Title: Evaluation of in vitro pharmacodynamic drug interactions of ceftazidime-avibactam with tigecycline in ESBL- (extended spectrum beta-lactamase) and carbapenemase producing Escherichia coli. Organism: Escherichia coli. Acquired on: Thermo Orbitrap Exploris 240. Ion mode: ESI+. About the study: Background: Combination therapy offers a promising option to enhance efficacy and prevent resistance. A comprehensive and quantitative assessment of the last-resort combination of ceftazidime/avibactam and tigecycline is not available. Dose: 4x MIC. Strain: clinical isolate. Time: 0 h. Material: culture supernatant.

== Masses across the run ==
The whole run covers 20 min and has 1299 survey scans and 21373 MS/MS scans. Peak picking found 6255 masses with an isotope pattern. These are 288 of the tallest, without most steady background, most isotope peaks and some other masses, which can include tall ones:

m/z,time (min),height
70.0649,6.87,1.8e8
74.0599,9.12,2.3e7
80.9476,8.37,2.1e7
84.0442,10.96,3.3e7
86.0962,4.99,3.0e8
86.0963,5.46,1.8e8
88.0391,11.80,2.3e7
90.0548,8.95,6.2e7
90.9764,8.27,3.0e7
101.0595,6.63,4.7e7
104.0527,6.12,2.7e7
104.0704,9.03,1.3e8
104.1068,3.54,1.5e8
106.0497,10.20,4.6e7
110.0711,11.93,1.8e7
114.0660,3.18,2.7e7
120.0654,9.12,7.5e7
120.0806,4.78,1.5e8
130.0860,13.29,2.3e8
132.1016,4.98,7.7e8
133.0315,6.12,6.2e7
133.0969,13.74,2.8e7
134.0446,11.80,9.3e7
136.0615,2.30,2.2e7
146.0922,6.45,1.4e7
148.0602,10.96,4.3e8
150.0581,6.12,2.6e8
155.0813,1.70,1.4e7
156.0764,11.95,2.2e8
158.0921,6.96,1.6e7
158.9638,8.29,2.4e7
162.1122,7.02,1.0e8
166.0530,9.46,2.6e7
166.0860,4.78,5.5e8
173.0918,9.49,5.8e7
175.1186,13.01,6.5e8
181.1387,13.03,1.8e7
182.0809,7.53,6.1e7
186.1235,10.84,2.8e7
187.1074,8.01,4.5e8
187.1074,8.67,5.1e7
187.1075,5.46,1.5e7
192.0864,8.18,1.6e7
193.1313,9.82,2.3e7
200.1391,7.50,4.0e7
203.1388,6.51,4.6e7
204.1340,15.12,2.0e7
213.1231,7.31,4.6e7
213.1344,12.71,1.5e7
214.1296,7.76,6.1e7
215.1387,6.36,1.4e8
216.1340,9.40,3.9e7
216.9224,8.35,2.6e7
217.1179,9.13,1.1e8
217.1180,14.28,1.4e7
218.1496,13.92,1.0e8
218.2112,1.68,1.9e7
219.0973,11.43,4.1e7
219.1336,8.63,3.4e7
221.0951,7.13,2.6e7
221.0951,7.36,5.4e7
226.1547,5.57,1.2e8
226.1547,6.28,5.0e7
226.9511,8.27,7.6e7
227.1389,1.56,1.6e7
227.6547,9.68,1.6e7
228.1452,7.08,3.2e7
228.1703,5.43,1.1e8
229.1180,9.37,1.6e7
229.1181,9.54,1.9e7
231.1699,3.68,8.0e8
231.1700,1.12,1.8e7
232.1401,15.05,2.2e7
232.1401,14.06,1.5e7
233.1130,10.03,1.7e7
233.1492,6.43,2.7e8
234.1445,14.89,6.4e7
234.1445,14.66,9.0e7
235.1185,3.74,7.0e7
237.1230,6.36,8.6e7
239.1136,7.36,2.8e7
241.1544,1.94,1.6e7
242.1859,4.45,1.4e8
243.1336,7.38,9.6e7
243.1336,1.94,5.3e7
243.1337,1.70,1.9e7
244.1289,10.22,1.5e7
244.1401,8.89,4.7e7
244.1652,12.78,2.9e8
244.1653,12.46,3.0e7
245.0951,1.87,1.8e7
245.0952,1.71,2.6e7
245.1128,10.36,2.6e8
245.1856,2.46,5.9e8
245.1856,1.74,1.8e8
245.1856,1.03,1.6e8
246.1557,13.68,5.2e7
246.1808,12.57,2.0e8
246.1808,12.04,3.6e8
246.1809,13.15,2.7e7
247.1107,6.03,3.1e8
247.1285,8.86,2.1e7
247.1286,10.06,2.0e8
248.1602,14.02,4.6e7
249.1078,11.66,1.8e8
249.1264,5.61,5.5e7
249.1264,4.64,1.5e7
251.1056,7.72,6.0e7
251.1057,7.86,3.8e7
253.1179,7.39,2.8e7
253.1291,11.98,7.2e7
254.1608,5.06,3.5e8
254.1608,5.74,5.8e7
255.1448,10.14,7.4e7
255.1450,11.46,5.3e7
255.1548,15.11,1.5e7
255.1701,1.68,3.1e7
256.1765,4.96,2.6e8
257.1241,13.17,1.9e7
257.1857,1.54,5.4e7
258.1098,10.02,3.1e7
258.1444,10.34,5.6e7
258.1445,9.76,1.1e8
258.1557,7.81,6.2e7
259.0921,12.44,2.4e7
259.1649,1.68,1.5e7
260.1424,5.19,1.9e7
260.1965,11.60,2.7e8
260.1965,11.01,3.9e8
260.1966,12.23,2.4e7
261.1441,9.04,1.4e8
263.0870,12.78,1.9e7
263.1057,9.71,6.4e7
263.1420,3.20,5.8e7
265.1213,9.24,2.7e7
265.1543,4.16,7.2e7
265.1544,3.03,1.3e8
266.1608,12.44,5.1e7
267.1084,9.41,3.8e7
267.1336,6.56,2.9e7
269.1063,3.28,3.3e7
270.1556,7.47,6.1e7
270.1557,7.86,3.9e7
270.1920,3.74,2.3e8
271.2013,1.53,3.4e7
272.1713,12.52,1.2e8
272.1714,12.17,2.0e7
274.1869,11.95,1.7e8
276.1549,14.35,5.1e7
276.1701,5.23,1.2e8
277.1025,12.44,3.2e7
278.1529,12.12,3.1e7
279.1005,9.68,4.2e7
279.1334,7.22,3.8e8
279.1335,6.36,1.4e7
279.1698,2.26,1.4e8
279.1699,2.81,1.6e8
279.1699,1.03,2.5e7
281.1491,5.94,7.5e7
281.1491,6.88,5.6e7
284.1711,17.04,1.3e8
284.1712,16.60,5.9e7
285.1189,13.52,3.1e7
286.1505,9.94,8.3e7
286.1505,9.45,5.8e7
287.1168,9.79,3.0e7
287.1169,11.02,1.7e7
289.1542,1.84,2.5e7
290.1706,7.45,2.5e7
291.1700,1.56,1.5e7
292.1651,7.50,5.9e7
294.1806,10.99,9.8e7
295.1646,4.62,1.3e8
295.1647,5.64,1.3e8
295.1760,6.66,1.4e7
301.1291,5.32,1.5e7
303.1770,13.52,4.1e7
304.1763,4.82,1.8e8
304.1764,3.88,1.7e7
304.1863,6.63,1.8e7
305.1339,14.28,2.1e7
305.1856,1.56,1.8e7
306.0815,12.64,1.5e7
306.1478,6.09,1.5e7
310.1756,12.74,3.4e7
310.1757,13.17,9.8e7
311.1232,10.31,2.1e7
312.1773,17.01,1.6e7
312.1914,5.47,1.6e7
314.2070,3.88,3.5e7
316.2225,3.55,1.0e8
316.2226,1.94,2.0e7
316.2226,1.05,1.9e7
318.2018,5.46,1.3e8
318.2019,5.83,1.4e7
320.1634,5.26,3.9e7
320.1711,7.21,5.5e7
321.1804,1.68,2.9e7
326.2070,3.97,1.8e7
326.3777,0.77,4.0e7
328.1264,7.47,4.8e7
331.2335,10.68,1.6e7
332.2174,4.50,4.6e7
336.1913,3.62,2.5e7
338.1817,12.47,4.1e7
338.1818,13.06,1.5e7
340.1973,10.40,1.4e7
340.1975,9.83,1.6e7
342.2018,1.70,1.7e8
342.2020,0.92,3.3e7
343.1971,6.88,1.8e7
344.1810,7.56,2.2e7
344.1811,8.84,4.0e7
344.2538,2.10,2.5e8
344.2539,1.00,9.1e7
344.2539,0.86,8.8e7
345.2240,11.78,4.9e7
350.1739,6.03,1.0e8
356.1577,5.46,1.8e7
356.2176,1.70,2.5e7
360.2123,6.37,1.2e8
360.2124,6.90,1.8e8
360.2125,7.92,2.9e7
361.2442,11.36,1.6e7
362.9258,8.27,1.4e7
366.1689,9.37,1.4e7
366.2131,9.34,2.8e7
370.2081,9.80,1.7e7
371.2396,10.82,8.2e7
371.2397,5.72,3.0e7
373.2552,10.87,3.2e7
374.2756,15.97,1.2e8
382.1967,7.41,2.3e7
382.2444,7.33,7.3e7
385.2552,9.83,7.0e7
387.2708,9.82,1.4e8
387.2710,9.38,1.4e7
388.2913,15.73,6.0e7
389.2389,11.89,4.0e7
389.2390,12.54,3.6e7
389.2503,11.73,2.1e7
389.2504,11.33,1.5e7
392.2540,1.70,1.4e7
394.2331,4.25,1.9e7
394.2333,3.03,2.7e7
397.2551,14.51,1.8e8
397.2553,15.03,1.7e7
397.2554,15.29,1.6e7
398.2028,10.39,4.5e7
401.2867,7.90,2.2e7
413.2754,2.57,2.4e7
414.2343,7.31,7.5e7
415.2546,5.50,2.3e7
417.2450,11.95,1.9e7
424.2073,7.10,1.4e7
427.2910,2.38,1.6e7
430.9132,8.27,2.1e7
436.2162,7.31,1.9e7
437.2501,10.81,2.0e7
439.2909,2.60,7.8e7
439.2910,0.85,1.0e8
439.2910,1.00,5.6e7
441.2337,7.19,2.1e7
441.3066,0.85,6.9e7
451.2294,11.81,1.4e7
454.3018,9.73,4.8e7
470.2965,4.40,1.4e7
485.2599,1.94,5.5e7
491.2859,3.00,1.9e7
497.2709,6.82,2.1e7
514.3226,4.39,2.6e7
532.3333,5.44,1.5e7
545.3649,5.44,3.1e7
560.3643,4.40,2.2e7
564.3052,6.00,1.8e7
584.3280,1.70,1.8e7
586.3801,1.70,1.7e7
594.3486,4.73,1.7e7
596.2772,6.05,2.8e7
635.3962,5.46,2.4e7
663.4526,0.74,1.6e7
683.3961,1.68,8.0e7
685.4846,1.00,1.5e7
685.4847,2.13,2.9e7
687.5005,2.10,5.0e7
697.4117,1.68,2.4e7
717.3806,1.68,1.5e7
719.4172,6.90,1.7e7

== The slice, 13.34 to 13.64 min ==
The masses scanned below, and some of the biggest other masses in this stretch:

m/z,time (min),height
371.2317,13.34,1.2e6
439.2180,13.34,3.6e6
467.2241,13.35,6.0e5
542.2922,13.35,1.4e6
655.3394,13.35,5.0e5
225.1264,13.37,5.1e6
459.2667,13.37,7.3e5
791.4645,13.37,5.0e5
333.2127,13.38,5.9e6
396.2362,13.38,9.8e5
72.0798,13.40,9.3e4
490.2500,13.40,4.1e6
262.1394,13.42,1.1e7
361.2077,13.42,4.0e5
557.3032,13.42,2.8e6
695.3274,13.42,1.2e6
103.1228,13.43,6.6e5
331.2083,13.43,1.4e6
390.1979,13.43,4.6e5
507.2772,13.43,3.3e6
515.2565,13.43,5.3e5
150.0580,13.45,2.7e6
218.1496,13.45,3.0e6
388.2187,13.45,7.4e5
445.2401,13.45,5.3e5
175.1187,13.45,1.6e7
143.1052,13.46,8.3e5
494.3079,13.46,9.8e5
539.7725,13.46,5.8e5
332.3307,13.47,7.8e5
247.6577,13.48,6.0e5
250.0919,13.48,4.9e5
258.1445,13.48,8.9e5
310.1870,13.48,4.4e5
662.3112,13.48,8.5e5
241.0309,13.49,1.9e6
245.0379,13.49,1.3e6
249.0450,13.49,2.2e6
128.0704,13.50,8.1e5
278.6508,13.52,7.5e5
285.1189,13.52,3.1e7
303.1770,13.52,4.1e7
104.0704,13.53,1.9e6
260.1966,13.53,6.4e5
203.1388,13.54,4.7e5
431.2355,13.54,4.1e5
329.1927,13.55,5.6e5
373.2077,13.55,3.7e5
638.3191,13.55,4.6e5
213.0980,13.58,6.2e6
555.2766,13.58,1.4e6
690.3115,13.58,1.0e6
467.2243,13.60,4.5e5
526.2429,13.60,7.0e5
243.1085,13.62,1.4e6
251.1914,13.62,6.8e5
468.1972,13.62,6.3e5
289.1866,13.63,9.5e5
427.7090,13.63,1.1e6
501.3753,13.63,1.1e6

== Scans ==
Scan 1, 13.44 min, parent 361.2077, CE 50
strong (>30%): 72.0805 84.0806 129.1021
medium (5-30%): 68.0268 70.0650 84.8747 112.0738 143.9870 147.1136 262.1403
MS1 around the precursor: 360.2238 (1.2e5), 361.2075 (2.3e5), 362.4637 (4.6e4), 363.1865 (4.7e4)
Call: Tentatively Lys-Val-Asp, CC(C)C(NC(=O)C(N)CCCCN)C(=O)NC(CC(=O)O)C(=O)O or a related isomer (C15H28N4O6, [M+H]+). Estimated probability 0.52.
Chance of each structure for C15H28N4O6 [M+H]+: Lys-Val-Asp, CC(C)C(NC(=O)C(N)CCCCN)C(=O)NC(CC(=O)O)C(=O)O, p=0.29 | something else, p=0.71
Assigned peaks: 262.1403 C10H20N3O5+ | 147.1136 C6H15N2O2+ | 129.1021 C6H13N2O+ | 84.0806 C5H10N+ | 72.0805 C4H10N+ | 70.0650 C4H8N+

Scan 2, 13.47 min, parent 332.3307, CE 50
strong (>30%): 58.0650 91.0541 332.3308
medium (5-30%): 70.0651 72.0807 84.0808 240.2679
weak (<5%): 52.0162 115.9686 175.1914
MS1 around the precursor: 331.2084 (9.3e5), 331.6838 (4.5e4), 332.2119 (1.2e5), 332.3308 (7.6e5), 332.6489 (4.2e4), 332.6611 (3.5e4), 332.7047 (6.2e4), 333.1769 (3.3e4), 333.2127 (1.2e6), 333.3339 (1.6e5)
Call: Ion formula C23H42N+; adduct and structure open. Estimated probability 1.00. Likely class: Benzene and substituted derivatives.
Assigned peaks: 332.3308 C23H42N+ precursor | 240.2679 C16H34N+ | 91.0541 C7H7+ | 84.0808 C5H10N+ | 72.0807 C4H10N+ | 70.0651 C4H8N+ | 58.0650 C3H8N+

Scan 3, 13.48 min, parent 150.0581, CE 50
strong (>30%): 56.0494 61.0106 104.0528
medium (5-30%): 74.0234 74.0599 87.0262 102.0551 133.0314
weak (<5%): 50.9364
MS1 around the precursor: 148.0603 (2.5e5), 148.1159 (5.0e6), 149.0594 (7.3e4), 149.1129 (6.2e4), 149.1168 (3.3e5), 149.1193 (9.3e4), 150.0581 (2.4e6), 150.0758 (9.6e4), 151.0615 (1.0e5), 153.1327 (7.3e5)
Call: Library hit: Methionine; C5H11NO2S; [M+H]+; S(C)CCC(N)C(=O)O. Class: Carboxylic acids and derivatives.
Assigned peaks: 133.0314 C5H9O2S+ | 104.0528 C4H10NS+ | 102.0551 C4H8NO2+ | 87.0262 C4H7S+ | 74.0599 C3H8NO+ | 74.0234 C2H4NO2+ | 61.0106 C2H5S+ | 56.0494 C3H6N+

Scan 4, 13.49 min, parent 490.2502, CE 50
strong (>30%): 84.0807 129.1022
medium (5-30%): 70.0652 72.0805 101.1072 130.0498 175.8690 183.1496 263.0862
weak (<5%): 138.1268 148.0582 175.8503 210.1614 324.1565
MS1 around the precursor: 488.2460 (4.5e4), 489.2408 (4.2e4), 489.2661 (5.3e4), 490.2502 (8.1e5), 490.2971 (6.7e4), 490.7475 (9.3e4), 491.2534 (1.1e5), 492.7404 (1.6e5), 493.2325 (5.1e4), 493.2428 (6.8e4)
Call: C20H36N5O9+; most likely C20H35N5O9 as [M+H]+. No structure assigned. Estimated probability 0.99.
Assigned peaks: 263.0862 C9H15N2O7+ | 183.1496 C10H19N2O+ | 138.1268 C9H16N+ | 130.0498 C5H8NO3+ | 129.1022 C6H13N2O+ | 101.1072 C5H13N2+ | 84.0807 C5H10N+ | 72.0805 C4H10N+ | 70.0652 C4H8N+

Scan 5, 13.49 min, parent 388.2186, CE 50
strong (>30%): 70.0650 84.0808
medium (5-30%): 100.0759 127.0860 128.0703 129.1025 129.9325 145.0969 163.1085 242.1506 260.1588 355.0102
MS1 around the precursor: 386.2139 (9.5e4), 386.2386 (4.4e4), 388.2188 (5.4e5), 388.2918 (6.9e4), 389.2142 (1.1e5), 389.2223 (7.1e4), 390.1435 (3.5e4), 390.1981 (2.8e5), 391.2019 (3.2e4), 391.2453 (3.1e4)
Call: C16H30N5O6+; most likely C16H29N5O6 as [M+H]+. No structure assigned. Estimated probability 0.97. Likely class: Polypeptides.
Assigned peaks: 163.1085 C6H15N2O3+ | 145.0969 C6H13N2O2+ | 129.1025 C6H13N2O+ | 128.0703 C6H10NO2+ | 127.0860 C6H11N2O+ | 100.0759 C5H10NO+ | 84.0808 C5H10N+ | 70.0650 C4H8N+

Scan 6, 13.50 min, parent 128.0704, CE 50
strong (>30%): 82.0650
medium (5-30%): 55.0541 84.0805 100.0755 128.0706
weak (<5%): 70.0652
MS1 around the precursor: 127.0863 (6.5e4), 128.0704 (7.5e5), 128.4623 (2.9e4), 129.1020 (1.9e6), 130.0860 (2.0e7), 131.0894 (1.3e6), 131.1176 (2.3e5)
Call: Ion formula C6H10NO2+; adduct and structure open. Estimated probability 1.00.
Chance of each structure: O=C(O)C1=NCCCC1 as [M+H]+, p=0.31 | Isoguvacine, O=C(O)C1=CCNCC1 as [M+H]+, p=0.07 | O=C(O)C1CCC(O)CN1 as [M+H-H2O]+, p=0.04 | 4-Methylene-proline, C=C1CNC(C(=O)O)C1 as [M+H]+, p=0.04 | something else, p=0.54
Assigned peaks: 128.0706 C6H10NO2+ precursor | 100.0755 C5H10NO+ | 84.0805 C5H10N+ | 82.0650 C5H8N+ | 55.0541 C4H7+

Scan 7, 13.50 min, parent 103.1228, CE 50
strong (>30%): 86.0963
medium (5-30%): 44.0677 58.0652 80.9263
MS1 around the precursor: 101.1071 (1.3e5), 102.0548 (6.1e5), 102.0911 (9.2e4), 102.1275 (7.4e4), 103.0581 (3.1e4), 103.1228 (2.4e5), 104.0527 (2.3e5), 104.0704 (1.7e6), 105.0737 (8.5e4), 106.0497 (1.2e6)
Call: C5H15N2+; most likely C5H14N2 as [M+H]+. No structure assigned. Estimated probability 0.98. Likely class: Organonitrogen compounds.
Chance of each structure for C5H14N2 [M+H]+: Cadaverine, NCCCCCN, p=0.37 | Dimethylaminopropylamine, CN(C)CCCN, p=0.07 | something else, p=0.56
Assigned peaks: 86.0963 C5H12N+ | 58.0652 C3H8N+

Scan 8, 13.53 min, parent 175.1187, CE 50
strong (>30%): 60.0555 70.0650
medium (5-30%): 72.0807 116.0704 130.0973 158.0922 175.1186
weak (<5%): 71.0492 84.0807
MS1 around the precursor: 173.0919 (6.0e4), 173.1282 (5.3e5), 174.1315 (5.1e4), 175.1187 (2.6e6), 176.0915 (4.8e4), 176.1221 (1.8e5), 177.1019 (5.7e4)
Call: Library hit: Arginine; C6H14N4O2; [M+H]+; N=C(N)NCCCC(N)C(=O)O. Compound class: Organic acids and derivatives > Carboxylic acids and derivatives.
Assigned peaks: 175.1186 C6H15N4O2+ precursor | 158.0922 C6H12N3O2+ | 130.0973 C5H12N3O+ | 116.0704 C5H10NO2+ (piece *CCCC(N)C(=O)O) | 72.0807 C4H10N+ | 71.0492 C4H7O+ | 70.0650 C4H8N+

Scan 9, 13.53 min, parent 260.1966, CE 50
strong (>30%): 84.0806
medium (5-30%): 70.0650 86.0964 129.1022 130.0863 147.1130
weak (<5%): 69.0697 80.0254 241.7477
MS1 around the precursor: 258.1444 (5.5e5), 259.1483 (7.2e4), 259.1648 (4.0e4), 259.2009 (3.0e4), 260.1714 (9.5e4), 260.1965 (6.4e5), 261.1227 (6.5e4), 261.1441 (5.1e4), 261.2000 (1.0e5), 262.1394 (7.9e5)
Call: C12H26N3O3+; most likely C12H25N3O3 as [M+H]+. No structure assigned. Estimated probability 0.98. Likely class: Carboxylic acids and derivatives.
Assigned peaks: 147.1130 C6H15N2O2+ | 130.0863 C6H12NO2+ | 129.1022 C6H13N2O+ | 86.0964 C5H12N+ | 84.0806 C5H10N+ | 70.0650 C4H8N+

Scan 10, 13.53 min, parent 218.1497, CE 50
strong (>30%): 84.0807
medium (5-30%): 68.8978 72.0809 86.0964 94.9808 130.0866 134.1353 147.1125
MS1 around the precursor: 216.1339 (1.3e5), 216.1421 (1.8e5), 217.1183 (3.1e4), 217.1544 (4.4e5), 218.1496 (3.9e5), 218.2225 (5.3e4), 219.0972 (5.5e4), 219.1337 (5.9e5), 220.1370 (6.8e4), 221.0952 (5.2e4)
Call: Ion formula C9H20N3O3+; adduct and structure open. Estimated probability 0.99. Likely class: Carboxylic acids and derivatives.
Assigned peaks: 147.1125 C6H15N2O2+ | 130.0866 C6H12NO2+ | 86.0964 C5H12N+ | 84.0807 C5H10N+ | 72.0809 C4H10N+

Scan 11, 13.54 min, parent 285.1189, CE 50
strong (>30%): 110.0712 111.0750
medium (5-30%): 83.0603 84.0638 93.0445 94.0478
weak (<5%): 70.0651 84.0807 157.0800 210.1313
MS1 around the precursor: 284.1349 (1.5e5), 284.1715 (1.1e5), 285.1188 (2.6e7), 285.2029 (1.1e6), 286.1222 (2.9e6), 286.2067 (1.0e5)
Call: C11H17N4O5+; most likely C11H16N4O5 as [M+H]+. No structure assigned. Estimated probability 0.99. Likely class: Carboxylic acids and derivatives.
Chance of each structure for C11H16N4O5 [M+H]+: Histidylglutamic acid, NC(Cc1c[nH]cn1)C(=O)NC(CCC(=O)O)C(=O)O, p=0.09 | gamma-Glu-His, NC(CCC(=O)NC(Cc1cnc[nH]1)C(=O)O)C(=O)O, p=0.05 | something else, p=0.86
Assigned peaks: 110.0712 C5H8N3+ | 93.0445 C5H5N2+ | 83.0603 C4H7N2+

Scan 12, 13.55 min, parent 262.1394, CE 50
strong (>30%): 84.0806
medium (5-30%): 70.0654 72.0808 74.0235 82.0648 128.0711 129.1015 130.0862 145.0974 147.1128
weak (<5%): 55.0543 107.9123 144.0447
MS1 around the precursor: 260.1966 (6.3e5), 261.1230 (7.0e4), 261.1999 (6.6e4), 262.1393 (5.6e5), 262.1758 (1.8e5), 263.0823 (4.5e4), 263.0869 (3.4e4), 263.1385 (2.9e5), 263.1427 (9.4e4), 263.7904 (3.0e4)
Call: C10H20N3O5+; most likely C10H19N3O5 as [M+H]+. No structure assigned. Estimated probability 0.94. Likely class: Carboxylic acids and derivatives.
Assigned peaks: 147.1128 C6H15N2O2+ | 145.0974 C6H13N2O2+ | 144.0447 C9H6NO+ | 130.0862 C6H12NO2+ | 129.1015 C6H13N2O+ | 128.0711 C6H10NO2+ | 84.0806 C5H10N+ | 82.0648 C5H8N+ | 74.0235 C2H4NO2+ | 72.0808 C4H10N+ | 70.0654 C4H8N+ | 55.0543 C4H7+

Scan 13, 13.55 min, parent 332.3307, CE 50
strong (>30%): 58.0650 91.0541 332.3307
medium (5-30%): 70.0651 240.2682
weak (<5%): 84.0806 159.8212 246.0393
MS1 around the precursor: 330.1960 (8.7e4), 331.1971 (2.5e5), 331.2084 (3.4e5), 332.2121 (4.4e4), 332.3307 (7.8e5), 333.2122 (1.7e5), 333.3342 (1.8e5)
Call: Ion formula C23H42N+; adduct and structure open. Estimated probability 1.00. Likely class: Benzene and substituted derivatives.
Assigned peaks: 332.3307 C23H42N+ precursor | 240.2682 C16H34N+ | 91.0541 C7H7+ | 84.0806 C5H10N+ | 70.0651 C4H8N+ | 58.0650 C3H8N+

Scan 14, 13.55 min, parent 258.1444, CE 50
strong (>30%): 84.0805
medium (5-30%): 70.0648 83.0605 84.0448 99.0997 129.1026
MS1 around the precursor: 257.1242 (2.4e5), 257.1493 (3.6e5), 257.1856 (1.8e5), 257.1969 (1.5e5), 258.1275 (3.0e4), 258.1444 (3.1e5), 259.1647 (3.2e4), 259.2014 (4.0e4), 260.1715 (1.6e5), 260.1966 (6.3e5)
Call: Ion formula C11H20N3O4+; adduct and structure open. Estimated probability 0.99. Likely class: Carboxylic acids and derivatives.
Chance of each structure: PyroGlu-Lys, NCCCCC(NC(=O)C1CCC(=O)N1)C(=O)O as [M+H]+, p=0.07 | gamma-Glutamyllysine, NCCCCC(NC(=O)CCC(N)C(=O)O)C(=O)O as [M+H-H2O]+, p=0.04 | something else, p=0.89
Assigned peaks: 129.1026 C6H13N2O+ | 84.0805 C5H10N+ | 84.0448 C4H6NO+ | 83.0605 C4H7N2+ | 70.0648 C4H8N+

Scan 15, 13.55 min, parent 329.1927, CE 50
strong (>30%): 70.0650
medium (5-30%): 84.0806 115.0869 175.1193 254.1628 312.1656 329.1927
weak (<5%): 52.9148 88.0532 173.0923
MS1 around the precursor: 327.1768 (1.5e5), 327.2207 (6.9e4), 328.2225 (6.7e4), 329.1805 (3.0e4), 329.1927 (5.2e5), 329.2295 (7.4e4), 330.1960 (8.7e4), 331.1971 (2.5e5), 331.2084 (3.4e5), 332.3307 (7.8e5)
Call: Tentatively Pro-Arg-Gly, NC(N)=NCCCC(NC(=O)C1CCCN1)C(=O)NCC(=O)O or a related isomer (C13H24N6O4, [M+H]+). Estimated probability 0.67. Likely class: Polypeptides.
Assigned peaks: 329.1927 C13H25N6O4+ precursor | 312.1656 C13H22N5O4+ | 175.1193 C6H15N4O2+ | 173.0923 C7H13N2O3+ | 115.0869 C5H11N2O+ | 84.0806 C5H10N+ | 70.0650 C4H8N+

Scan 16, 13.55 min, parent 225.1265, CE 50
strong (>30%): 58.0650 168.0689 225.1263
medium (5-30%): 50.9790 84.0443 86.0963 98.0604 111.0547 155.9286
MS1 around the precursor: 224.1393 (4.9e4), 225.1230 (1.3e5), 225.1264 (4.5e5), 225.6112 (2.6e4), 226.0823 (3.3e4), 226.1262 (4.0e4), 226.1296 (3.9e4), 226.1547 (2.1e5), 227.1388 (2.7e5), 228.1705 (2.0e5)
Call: Ion formula C8H21N2O3S+; adduct and structure open. Estimated probability 1.00. Likely class: Organic sulfonic acids and derivatives.
Assigned peaks: 225.1263 C8H21N2O3S+ precursor | 168.0689 C5H14NO3S+ | 111.0547 C5H7N2O+ | 98.0604 C5H8NO+ | 86.0963 C5H12N+ | 84.0443 C4H6NO+ | 58.0650 C3H8N+

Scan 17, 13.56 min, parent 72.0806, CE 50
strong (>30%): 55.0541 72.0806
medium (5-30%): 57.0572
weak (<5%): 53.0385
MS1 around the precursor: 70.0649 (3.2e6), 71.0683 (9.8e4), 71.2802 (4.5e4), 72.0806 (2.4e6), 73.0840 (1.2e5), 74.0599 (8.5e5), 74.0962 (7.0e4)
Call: Ion formula C4H10N+; adduct and structure open. Estimated probability 1.00.
Assigned peaks: 72.0806 C4H10N+ precursor | 55.0541 C4H7+

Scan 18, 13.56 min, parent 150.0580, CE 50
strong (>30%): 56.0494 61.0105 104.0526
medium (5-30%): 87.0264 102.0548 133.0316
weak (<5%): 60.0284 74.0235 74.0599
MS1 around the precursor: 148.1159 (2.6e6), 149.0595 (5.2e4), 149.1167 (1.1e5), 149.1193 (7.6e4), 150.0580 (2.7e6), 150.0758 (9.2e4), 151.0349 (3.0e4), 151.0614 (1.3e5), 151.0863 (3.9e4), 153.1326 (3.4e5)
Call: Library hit: Methionine; C5H11NO2S; [M+H]+; OC(=O)C(N)CCSC. (Organic acids and derivatives > Carboxylic acids and derivatives).
Assigned peaks: 133.0316 C5H9O2S+ | 104.0526 C4H10NS+ | 102.0548 C4H8NO2+ | 87.0264 C4H7S+ | 74.0599 C3H8NO+ | 74.0235 C2H4NO2+ | 61.0105 C2H5S+ | 56.0494 C3H6N+

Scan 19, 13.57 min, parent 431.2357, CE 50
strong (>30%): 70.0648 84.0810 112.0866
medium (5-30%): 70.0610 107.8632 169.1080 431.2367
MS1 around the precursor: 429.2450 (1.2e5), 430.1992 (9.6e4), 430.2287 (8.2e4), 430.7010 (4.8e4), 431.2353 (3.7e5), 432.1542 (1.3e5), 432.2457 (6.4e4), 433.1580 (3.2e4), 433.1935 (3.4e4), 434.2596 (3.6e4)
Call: Ion formula probably C16H31N8O6+. This spectrum alone may not be enough to confirm it. Estimated probability 0.70.
Assigned peaks: 431.2367 C16H31N8O6+ precursor | 169.1080 C7H13N4O+ | 112.0866 C5H10N3+ | 84.0810 C5H10N+ | 70.0648 C4H8N+

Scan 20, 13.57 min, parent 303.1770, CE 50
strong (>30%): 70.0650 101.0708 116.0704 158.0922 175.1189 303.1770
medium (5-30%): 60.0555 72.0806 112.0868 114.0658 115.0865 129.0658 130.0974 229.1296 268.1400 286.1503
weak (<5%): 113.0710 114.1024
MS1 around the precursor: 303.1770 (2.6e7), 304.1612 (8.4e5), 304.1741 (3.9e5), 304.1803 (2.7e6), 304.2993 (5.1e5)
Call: Ion formula C11H23N6O4+; adduct and structure open. Estimated probability 1.00. Likely class: Polypeptides.
Assigned peaks: 303.1770 C11H23N6O4+ precursor | 286.1503 C11H20N5O4+ | 268.1400 C11H18N5O3+ | 229.1296 C9H17N4O3+ | 175.1189 C6H15N4O2+ | 158.0922 C6H12N3O2+ | 130.0974 C5H12N3O+ | 129.0658 C5H9N2O2+ | 116.0704 C5H10NO2+ | 115.0865 C5H11N2O+ | 114.0658 C4H8N3O+ | 112.0868 C5H10N3+ | 101.0708 C4H9N2O+ | 72.0806 C4H10N+ | 70.0650 C4H8N+

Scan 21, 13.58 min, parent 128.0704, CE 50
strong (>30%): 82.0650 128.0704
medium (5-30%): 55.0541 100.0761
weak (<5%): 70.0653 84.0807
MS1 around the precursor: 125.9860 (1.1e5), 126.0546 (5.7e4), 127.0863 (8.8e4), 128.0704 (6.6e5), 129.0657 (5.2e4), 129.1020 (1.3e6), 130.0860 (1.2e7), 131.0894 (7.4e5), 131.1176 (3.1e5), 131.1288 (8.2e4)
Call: Ion formula C6H10NO2+; adduct and structure open. Estimated probability 1.00.
Chance of each structure: O=C(O)C1=NCCCC1 as [M+H]+, p=0.31 | Isoguvacine, O=C(O)C1=CCNCC1 as [M+H]+, p=0.07 | O=C(O)C1CCC(O)CN1 as [M+H-H2O]+, p=0.04 | 4-Methylene-proline, C=C1CNC(C(=O)O)C1 as [M+H]+, p=0.04 | something else, p=0.54
Assigned peaks: 128.0704 C6H10NO2+ precursor | 100.0761 C5H10NO+ | 84.0807 C5H10N+ | 82.0650 C5H8N+ | 70.0653 C4H8N+ | 55.0541 C4H7+

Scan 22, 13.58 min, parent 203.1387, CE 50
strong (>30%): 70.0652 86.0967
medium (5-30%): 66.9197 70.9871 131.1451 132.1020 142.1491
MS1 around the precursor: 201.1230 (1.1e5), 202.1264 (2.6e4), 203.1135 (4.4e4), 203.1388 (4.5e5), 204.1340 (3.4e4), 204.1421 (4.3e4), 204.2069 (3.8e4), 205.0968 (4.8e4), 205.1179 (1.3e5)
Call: Ion formula C9H19N2O3+; adduct and structure open. Estimated probability 0.96. Likely class: Carboxylic acids and derivatives.
Chance of each structure for C9H18N2O3 [M+H]+: Ala-Ile, CCC(C)C(NC(=O)C(C)N)C(=O)O, p=0.27 | Ala-Leu, CC(C)CC(NC(=O)C(C)N)C(=O)O, p=0.04 | H-ile-ala-oh, CCC(C)C(N)C(=O)NC(C)C(=O)O, p=0.03 | something else, p=0.66
Assigned peaks: 132.1020 C6H14NO2+ | 86.0967 C5H12N+ | 70.0652 C4H8N+

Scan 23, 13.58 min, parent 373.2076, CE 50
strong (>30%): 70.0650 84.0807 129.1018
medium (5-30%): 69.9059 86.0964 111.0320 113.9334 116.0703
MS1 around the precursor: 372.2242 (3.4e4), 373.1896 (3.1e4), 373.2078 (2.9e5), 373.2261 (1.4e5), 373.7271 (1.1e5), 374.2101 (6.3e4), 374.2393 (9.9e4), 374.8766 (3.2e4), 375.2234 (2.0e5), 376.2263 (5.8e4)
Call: Ion formula probably C16H29N4O6+. Estimated probability 0.85.
Assigned peaks: 129.1018 C6H13N2O+ | 116.0703 C5H10NO2+ | 86.0964 C5H12N+ | 84.0807 C5H10N+ | 70.0650 C4H8N+

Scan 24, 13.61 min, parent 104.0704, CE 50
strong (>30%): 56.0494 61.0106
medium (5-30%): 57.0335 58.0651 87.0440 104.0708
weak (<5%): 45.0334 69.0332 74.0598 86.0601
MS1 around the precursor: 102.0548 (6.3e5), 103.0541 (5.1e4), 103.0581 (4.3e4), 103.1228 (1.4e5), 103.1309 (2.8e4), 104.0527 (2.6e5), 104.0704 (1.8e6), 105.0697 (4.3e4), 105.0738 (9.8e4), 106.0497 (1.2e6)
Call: C4H10NO2+; most likely C4H9NO2 as [M+H]+. No structure assigned. Estimated probability 0.86.
Chance of each structure for C4H9NO2 [M+H]+: (3-aminooxetan-3-yl)methanol, NC1(CO)COC1, p=0.11 | something else, p=0.89
Assigned peaks: 104.0708 C4H10NO2+ precursor | 87.0440 C4H7O2+ | 74.0598 C3H8NO+ | 58.0651 C3H8N+ | 57.0335 C3H5O+ | 56.0494 C3H6N+ | 45.0334 C2H5O+

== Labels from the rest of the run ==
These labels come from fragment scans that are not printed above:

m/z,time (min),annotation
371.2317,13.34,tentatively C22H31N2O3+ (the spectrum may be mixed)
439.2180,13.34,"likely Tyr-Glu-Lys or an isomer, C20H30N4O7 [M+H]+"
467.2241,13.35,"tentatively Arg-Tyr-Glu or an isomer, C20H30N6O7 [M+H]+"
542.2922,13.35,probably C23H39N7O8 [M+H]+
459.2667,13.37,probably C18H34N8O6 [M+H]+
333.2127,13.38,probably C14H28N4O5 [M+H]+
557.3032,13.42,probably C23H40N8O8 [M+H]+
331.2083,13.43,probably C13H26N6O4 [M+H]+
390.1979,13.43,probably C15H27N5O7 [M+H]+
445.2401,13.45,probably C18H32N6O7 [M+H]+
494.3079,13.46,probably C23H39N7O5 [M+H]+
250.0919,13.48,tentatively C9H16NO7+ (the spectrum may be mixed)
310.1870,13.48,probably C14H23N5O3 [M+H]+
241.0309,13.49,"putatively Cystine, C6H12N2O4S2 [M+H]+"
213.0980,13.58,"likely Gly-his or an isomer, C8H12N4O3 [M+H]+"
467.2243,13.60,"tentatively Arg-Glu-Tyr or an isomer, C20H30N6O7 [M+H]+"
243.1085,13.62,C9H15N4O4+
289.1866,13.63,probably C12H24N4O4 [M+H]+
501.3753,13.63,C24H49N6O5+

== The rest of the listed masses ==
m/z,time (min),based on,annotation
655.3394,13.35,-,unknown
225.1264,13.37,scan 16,C8H21N2O3S+
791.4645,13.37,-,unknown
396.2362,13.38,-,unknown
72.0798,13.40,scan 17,C4H10N+
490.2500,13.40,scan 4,probably C20H35N5O9 [M+H]+
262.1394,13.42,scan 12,probably C10H19N3O5 [M+H]+
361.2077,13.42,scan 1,"tentatively Lys-Val-Asp or an isomer, C15H28N4O6 [M+H]+"
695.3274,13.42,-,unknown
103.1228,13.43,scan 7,probably C5H14N2 [M+H]+
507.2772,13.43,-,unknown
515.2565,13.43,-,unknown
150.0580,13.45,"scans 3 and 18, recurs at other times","putatively Methionine, C5H11NO2S [M+H]+ (perhaps background, or a peak's tail)"
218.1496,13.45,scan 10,C9H20N3O3+
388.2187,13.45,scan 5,probably C16H29N5O6 [M+H]+
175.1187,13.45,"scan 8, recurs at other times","putatively Arginine, C6H14N4O2 [M+H]+ (perhaps background, or a peak's tail)"
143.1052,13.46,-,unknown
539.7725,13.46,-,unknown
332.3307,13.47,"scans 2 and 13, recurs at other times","C23H42N+ (perhaps background, or a peak's tail)"
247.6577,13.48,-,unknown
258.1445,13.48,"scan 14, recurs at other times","C11H20N3O4+ (perhaps background, or a peak's tail)"
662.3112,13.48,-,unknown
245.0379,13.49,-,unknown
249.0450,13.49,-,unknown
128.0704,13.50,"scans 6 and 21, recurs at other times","C6H10NO2+ (perhaps background, or a peak's tail)"
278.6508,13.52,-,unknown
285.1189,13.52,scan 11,probably C11H16N4O5 [M+H]+
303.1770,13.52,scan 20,C11H23N6O4+
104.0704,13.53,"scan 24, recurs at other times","probably C4H9NO2 [M+H]+ (perhaps background, or a peak's tail)"
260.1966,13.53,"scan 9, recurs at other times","probably C12H25N3O3 [M+H]+ (perhaps background, or a peak's tail)"
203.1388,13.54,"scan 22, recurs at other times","C9H19N2O3+ (perhaps background, or a peak's tail)"
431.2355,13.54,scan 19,tentatively C16H31N8O6+
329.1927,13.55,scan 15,"tentatively Pro-Arg-Gly or an isomer, C13H24N6O4 [M+H]+"
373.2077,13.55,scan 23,tentatively C16H29N4O6+
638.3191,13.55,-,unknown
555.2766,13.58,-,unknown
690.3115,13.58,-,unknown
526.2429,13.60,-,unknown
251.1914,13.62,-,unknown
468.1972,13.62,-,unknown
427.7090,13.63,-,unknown